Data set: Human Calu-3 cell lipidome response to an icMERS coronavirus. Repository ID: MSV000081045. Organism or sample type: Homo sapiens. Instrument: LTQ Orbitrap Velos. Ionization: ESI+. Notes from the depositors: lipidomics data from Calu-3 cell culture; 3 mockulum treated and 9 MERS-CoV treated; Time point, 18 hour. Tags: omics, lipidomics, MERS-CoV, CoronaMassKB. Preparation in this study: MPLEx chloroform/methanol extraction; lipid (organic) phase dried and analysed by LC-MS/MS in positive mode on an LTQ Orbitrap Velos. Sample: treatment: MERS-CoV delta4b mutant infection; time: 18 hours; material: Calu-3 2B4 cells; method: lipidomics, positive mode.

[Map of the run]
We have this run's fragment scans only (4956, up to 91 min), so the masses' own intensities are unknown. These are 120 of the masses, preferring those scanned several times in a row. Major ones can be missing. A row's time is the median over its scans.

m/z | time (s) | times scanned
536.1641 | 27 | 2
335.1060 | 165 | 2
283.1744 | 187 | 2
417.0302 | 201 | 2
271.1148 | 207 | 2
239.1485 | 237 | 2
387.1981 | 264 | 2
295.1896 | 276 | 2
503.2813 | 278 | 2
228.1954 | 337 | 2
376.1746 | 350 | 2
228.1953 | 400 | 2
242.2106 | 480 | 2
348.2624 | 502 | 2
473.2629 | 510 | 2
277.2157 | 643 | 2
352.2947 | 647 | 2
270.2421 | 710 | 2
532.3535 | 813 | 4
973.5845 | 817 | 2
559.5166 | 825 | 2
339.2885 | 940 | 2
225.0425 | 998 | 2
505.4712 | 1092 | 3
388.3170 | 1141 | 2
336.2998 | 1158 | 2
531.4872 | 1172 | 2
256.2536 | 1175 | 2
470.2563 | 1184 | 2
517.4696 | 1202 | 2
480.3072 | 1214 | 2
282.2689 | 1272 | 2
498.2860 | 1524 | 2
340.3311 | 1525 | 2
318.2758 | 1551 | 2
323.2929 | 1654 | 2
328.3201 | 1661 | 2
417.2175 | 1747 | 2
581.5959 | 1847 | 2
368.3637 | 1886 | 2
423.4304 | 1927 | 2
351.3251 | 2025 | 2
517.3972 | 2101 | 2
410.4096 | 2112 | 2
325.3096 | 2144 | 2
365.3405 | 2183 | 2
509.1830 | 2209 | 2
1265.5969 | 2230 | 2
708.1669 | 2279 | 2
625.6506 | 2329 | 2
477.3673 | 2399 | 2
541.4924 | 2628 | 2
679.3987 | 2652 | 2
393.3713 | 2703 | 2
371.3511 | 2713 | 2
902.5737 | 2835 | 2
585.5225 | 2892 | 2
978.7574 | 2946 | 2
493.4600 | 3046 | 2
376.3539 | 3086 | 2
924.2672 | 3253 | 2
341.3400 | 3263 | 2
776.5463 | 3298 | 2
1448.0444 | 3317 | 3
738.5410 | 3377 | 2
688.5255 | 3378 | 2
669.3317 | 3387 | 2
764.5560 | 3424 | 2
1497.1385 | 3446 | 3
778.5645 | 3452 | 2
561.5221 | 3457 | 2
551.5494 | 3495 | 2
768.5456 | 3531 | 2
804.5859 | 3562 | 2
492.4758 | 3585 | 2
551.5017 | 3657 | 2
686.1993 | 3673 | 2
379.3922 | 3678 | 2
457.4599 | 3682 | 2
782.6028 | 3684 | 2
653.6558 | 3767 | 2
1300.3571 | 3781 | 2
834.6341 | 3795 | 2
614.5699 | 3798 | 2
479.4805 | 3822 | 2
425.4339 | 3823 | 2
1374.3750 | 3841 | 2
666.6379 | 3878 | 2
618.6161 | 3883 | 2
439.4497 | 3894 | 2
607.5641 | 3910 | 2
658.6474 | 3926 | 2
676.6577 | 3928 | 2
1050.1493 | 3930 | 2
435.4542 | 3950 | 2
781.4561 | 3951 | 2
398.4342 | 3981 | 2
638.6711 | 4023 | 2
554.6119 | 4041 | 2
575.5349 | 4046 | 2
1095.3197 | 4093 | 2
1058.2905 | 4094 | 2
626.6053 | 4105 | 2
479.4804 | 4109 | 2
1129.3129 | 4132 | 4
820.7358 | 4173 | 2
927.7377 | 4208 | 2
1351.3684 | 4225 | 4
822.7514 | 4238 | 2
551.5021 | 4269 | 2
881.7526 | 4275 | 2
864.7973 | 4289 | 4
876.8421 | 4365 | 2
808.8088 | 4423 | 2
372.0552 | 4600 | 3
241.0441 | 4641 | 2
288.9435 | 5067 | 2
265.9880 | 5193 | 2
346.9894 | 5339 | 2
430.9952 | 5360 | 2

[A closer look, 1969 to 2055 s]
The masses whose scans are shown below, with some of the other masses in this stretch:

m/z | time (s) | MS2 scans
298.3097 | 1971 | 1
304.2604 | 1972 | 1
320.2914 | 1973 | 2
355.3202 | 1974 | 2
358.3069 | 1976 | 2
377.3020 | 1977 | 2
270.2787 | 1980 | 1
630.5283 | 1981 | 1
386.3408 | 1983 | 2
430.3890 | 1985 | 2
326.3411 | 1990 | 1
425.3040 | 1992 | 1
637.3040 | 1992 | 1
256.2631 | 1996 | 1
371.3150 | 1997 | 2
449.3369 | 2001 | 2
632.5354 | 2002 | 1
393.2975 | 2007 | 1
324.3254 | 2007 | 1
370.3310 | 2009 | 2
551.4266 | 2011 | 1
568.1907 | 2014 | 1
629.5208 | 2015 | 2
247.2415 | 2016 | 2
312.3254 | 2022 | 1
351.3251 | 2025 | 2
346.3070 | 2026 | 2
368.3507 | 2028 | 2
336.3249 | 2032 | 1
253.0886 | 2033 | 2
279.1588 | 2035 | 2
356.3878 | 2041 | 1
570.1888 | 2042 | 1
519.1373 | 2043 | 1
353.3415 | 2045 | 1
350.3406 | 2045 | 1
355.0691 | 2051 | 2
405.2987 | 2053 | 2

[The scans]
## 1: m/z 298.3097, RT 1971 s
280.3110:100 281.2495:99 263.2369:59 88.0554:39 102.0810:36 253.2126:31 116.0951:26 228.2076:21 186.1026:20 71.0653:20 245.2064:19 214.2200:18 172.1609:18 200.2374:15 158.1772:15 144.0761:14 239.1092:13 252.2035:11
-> Tentative composition C19H40NO+.

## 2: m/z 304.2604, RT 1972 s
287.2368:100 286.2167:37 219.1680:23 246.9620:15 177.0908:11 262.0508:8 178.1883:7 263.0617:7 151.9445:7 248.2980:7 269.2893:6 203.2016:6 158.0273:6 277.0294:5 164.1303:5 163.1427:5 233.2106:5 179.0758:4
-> Tentative composition C18H35NNaO+. This ion alone may not settle the call.

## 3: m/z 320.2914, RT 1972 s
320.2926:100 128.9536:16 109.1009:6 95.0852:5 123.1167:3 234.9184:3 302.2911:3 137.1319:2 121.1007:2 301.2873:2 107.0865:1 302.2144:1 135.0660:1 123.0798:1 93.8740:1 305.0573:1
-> Tentative composition C19H39NNaO+. This ion alone may not settle the call.

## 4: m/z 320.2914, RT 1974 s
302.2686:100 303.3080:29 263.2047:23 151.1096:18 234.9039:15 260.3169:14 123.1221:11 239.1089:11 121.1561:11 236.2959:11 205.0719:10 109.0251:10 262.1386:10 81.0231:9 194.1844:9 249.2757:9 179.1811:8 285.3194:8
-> Composition C19H39NNaO+; not identified further. This ion alone may not settle the call. Much of the strong signal is not assigned to this ion.

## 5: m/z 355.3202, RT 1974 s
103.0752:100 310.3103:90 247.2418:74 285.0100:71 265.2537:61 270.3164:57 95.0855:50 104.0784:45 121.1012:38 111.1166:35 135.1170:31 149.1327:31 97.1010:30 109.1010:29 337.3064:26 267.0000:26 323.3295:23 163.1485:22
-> Likely formula C22H42O3 ([M+H]+, ion C22H43O3+). Estimated probability 0.87.
Chance of each structure for C22H42O3 [M+H]+: 2-hydroxybutyl (Z)-octadec-9-enoate, CCCCCCCCC=CCCCCCCCC(=O)OCC(O)CC, p=0.21 | 3-hydroxybutyl (Z)-octadec-9-enoate, CCCCCCCCC=CCCCCCCCC(=O)OCCC(C)O, p=0.03 | other, p=0.76
Peak assignments: 95.0855 = C7H11+ | 97.1010 = C7H13+ | 103.0752 = C5H11O2+ | 109.1010 = C8H13+ | 111.1166 = C8H15+ | 121.1012 = C9H13+ | 135.1170 = C10H15+ | 149.1327 = C11H17+ | 163.1485 = C12H19+ | 265.2537 = C18H33O+ loss of C4H10O2

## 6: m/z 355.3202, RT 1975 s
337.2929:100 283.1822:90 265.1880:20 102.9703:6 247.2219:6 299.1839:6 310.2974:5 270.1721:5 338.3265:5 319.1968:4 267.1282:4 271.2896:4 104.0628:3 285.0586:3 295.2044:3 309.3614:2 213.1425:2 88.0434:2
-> Composition C22H43O3+; not identified further. A better scan would help confirm this. Much of the strong signal is not assigned to this ion.

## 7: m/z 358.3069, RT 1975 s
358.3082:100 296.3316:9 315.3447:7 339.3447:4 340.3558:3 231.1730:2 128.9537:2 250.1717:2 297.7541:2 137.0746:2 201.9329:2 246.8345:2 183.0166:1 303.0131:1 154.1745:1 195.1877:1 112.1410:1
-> Tentative composition C22H41NNaO+. This ion alone may not settle the call.

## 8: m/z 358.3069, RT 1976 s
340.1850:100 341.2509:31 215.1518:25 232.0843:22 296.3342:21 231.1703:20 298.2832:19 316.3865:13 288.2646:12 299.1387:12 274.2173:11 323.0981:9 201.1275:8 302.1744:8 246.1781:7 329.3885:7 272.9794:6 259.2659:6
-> Tentative composition C22H41NNaO+. This ion alone may not settle the call. Much of the strong signal is not assigned to this ion.

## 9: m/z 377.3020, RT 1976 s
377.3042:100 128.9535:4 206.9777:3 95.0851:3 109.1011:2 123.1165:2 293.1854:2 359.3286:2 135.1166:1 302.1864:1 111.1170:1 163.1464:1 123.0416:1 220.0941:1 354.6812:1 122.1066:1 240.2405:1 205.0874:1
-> Appears at about the same time as scan 5, and together they fit one molecule, C22H42O3, as [M+H]+ there and [M+Na]+ here. The ion is then C22H42NaO3+.

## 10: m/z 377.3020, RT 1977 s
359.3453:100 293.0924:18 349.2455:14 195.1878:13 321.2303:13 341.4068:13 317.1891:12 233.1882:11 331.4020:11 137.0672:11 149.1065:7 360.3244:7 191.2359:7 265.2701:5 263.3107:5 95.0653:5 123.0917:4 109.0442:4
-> Appears at about the same time as scan 5, and together they fit one molecule, C22H42O3, as [M+H]+ there and [M+Na]+ here. That would make the ion C22H42NaO3+.

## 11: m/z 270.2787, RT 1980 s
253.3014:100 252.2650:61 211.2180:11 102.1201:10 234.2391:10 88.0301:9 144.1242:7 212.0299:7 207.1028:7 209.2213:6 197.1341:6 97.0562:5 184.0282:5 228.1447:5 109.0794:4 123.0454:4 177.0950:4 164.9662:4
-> Tentative composition C17H36NO+. Much of the strong signal is not assigned to this ion.

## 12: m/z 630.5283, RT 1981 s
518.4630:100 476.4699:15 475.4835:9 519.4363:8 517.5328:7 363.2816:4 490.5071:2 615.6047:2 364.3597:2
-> Likely inorganic or metal-containing ion. A better scan would help confirm this. Estimated probability 0.78.

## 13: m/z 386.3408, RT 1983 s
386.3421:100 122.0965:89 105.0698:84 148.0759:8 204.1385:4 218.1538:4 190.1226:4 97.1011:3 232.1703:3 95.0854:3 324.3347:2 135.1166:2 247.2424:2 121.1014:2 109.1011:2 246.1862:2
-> A weak lead: FA 18:1 amide of phenethylamine, C26H43NO, [M+H]+. Estimated probability 0.53.
Peak assignments: 105.0698 = C8H9+ | 122.0965 = C8H12N+ | 148.0759 = C9H10NO+ | 190.1226 = C12H16NO+ | 204.1385 = C13H18NO+ | 218.1538 = C14H20NO+ | 386.3421 = C26H44NO+ precursor

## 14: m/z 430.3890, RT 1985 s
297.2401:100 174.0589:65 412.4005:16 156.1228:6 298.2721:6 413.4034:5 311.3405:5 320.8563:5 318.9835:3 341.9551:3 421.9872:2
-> Composition C25H52NO4+; not identified further. A better scan would help confirm this. Much of the strong signal is not assigned to this ion.

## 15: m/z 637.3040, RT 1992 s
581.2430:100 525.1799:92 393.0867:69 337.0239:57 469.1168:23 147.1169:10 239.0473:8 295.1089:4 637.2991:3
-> Tentative composition C33H51O8P2+. Estimated probability 0.58.
Chance of each structure for C33H50O8P2 [M+H]+: CC(C)(C)c1ccc(OP2(=O)OCC3(CO2)COP(=O)(Oc2ccc(C(C)(C)C)cc2C(C)(C)C)OC3)c(C(C)(C)C)c1, p=0.28 | other, p=0.72
Peak assignments: 147.1169 = C11H15+ | 239.0473 = C11H12O4P+ | 295.1089 = C15H20O4P+ | 337.0239 = C11H15O8P2+ | 393.0867 = C15H23O8P2+ | 469.1168 = C21H27O8P2+ | 525.1799 = C25H35O8P2+ | 581.2430 = C29H43O8P2+ loss of C4H8 | 637.2991 = C33H51O8P2+ precursor

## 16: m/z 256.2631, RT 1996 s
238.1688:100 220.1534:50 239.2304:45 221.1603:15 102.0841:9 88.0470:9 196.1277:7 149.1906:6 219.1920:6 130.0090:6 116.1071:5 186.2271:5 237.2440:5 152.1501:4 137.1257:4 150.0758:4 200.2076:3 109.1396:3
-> Tentative composition C16H34NO+. A better scan would help confirm this. Much of the strong signal is not assigned to this ion.

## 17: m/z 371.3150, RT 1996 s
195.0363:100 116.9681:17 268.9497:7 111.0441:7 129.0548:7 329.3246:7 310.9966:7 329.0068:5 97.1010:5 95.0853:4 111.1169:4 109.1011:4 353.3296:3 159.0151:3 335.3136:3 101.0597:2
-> Composition C22H43O4+; not identified further. A better scan would help confirm this. Much of the strong signal is not assigned to this ion.

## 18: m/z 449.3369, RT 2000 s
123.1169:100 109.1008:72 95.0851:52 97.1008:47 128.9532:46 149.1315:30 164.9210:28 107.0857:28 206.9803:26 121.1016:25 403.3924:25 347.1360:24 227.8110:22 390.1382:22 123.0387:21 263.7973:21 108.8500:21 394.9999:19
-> Tentative composition C26H45N2O4+. A better scan would help confirm this. Estimated probability 0.73.
Peak assignments: 95.0851 = C7H11+ | 97.1008 = C7H13+ | 107.0857 = C8H11+ | 109.1008 = C8H13+ | 121.1016 = C9H13+ | 123.1169 = C9H15+

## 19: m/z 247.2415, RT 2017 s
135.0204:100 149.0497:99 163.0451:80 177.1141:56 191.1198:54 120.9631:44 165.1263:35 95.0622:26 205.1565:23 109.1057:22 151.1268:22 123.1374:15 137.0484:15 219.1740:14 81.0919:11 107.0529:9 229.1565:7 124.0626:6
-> Composition C18H31+; not identified further. A better scan would help confirm this. Much of the strong signal is not assigned to this ion.

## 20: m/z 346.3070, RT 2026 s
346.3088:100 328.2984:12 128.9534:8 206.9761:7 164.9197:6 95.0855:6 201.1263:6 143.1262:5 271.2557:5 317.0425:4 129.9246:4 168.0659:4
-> Tentative composition C21H41NNaO+. This ion alone may not settle the call.

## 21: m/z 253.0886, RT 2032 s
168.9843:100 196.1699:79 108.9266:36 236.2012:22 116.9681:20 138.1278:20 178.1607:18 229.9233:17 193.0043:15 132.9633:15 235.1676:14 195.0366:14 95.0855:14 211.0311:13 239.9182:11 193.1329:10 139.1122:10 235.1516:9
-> By mass alone: 139.1122 C9H15O+, 95.0855 C7H11+.

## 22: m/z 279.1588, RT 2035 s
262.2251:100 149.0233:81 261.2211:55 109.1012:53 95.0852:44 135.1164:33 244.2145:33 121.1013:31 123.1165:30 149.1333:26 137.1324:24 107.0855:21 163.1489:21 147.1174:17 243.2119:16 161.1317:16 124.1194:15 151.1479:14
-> Likely formula C16H22O4 ([M+H]+, ion C16H23O4+). Estimated probability 0.83.
Chance of each structure for C16H22O4 [M+H]+: Dibutyl phthalate, CCCCOC(=O)c1ccccc1C(=O)OCCCC, p=0.14 | Diisobutyl phthalate, CC(C)COC(=O)c1ccccc1C(=O)OCC(C)C, p=0.11 | MEHP, CCCCC(CC)COC(=O)c1ccccc1C(=O)O, p=0.04 | Octyl hydrogen phthalate, CCCCCCCCOC(=O)c1ccccc1C(=O)O, p=0.03 | other, p=0.68
Peak assignments: 95.0852 = C7H11+ | 107.0855 = C8H11+ | 109.1012 = C8H13+ | 121.1013 = C9H13+ | 123.1165 = C9H15+ | 135.1164 = C10H15+ | 137.1324 = C10H17+ | 147.1174 = C11H15+ | 149.0233 = C8H5O3+ | 149.1333 = C11H17+ | 151.1479 = C11H19+ | 161.1317 = C12H17+ | 163.1489 = C12H19+

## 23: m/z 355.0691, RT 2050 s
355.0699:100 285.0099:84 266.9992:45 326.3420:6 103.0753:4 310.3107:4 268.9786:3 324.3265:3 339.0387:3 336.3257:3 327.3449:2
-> Likely siloxane background ion. Estimated probability 0.95.

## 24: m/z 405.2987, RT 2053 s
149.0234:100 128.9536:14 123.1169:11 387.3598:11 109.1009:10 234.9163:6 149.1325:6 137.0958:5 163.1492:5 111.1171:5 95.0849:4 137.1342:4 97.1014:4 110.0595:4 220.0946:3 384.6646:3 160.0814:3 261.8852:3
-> Tentative composition C25H41O4+. Estimated probability 0.69.
Peak assignments: 95.0849 = C7H11+ | 109.1009 = C8H13+ | 111.1171 = C8H15+ | 123.1169 = C9H15+ | 137.0958 = C9H13O+ | 149.0234 = C8H5O3+ | 149.1325 = C11H17+ | 163.1492 = C12H19+

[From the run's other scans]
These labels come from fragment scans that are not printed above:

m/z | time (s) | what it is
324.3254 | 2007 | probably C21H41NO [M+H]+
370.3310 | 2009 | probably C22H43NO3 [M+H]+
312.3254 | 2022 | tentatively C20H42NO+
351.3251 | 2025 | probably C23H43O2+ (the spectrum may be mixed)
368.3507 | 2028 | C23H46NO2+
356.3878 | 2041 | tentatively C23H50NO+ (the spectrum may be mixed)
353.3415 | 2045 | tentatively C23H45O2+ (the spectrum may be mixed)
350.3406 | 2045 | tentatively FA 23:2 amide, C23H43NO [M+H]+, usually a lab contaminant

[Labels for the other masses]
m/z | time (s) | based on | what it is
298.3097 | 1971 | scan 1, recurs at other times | tentatively C19H40NO+ (perhaps background, or a peak's tail)
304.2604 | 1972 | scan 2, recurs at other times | tentatively C18H35NNaO+ (perhaps background, or a peak's tail)
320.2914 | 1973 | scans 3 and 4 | tentatively C19H39NNaO+
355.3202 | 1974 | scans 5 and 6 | probably C22H42O3 [M+H]+
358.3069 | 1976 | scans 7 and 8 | tentatively C22H41NNaO+
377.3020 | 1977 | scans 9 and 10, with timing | probably [M+Na]+ of the molecule that gives 355.3202 (C22H42O3)
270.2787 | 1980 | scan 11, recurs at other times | tentatively C17H36NO+ (the spectrum may be mixed) (perhaps background, or a peak's tail)
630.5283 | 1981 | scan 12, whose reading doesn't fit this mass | no label
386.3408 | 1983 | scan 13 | tentatively FA 18:1 amide of phenethylamine, C26H43NO [M+H]+
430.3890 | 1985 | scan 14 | probably C25H52NO4+ (the spectrum may be mixed)
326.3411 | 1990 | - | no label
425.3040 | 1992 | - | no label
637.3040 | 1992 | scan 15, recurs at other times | tentatively C33H51O8P2+ (perhaps background, or a peak's tail)
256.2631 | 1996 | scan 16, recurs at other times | tentatively C16H34NO+ (the spectrum may be mixed) (perhaps background, or a peak's tail)
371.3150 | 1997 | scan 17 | probably C22H43O4+ (the spectrum may be mixed)
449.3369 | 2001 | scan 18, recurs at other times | tentatively C26H45N2O4+ (perhaps background, or a peak's tail)
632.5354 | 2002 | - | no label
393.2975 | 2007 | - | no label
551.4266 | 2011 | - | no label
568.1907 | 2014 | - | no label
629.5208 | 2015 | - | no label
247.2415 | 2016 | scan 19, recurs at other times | probably C18H31+ (the spectrum may be mixed) (perhaps background, or a peak's tail)
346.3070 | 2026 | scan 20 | tentatively C21H41NNaO+
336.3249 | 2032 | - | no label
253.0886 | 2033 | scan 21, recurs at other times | no label (perhaps background, or a peak's tail)
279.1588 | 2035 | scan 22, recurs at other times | probably C16H22O4 [M+H]+ (perhaps background, or a peak's tail)
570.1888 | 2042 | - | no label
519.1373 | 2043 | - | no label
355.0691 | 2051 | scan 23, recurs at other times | probably a siloxane background ion (perhaps background, or a peak's tail)
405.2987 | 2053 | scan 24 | tentatively C25H41O4+

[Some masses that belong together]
- At 1974 s, 2 masses probably come from one molecule, C22H42O3: 355.3202 [M+H]+ and 377.3020 [M+Na]+.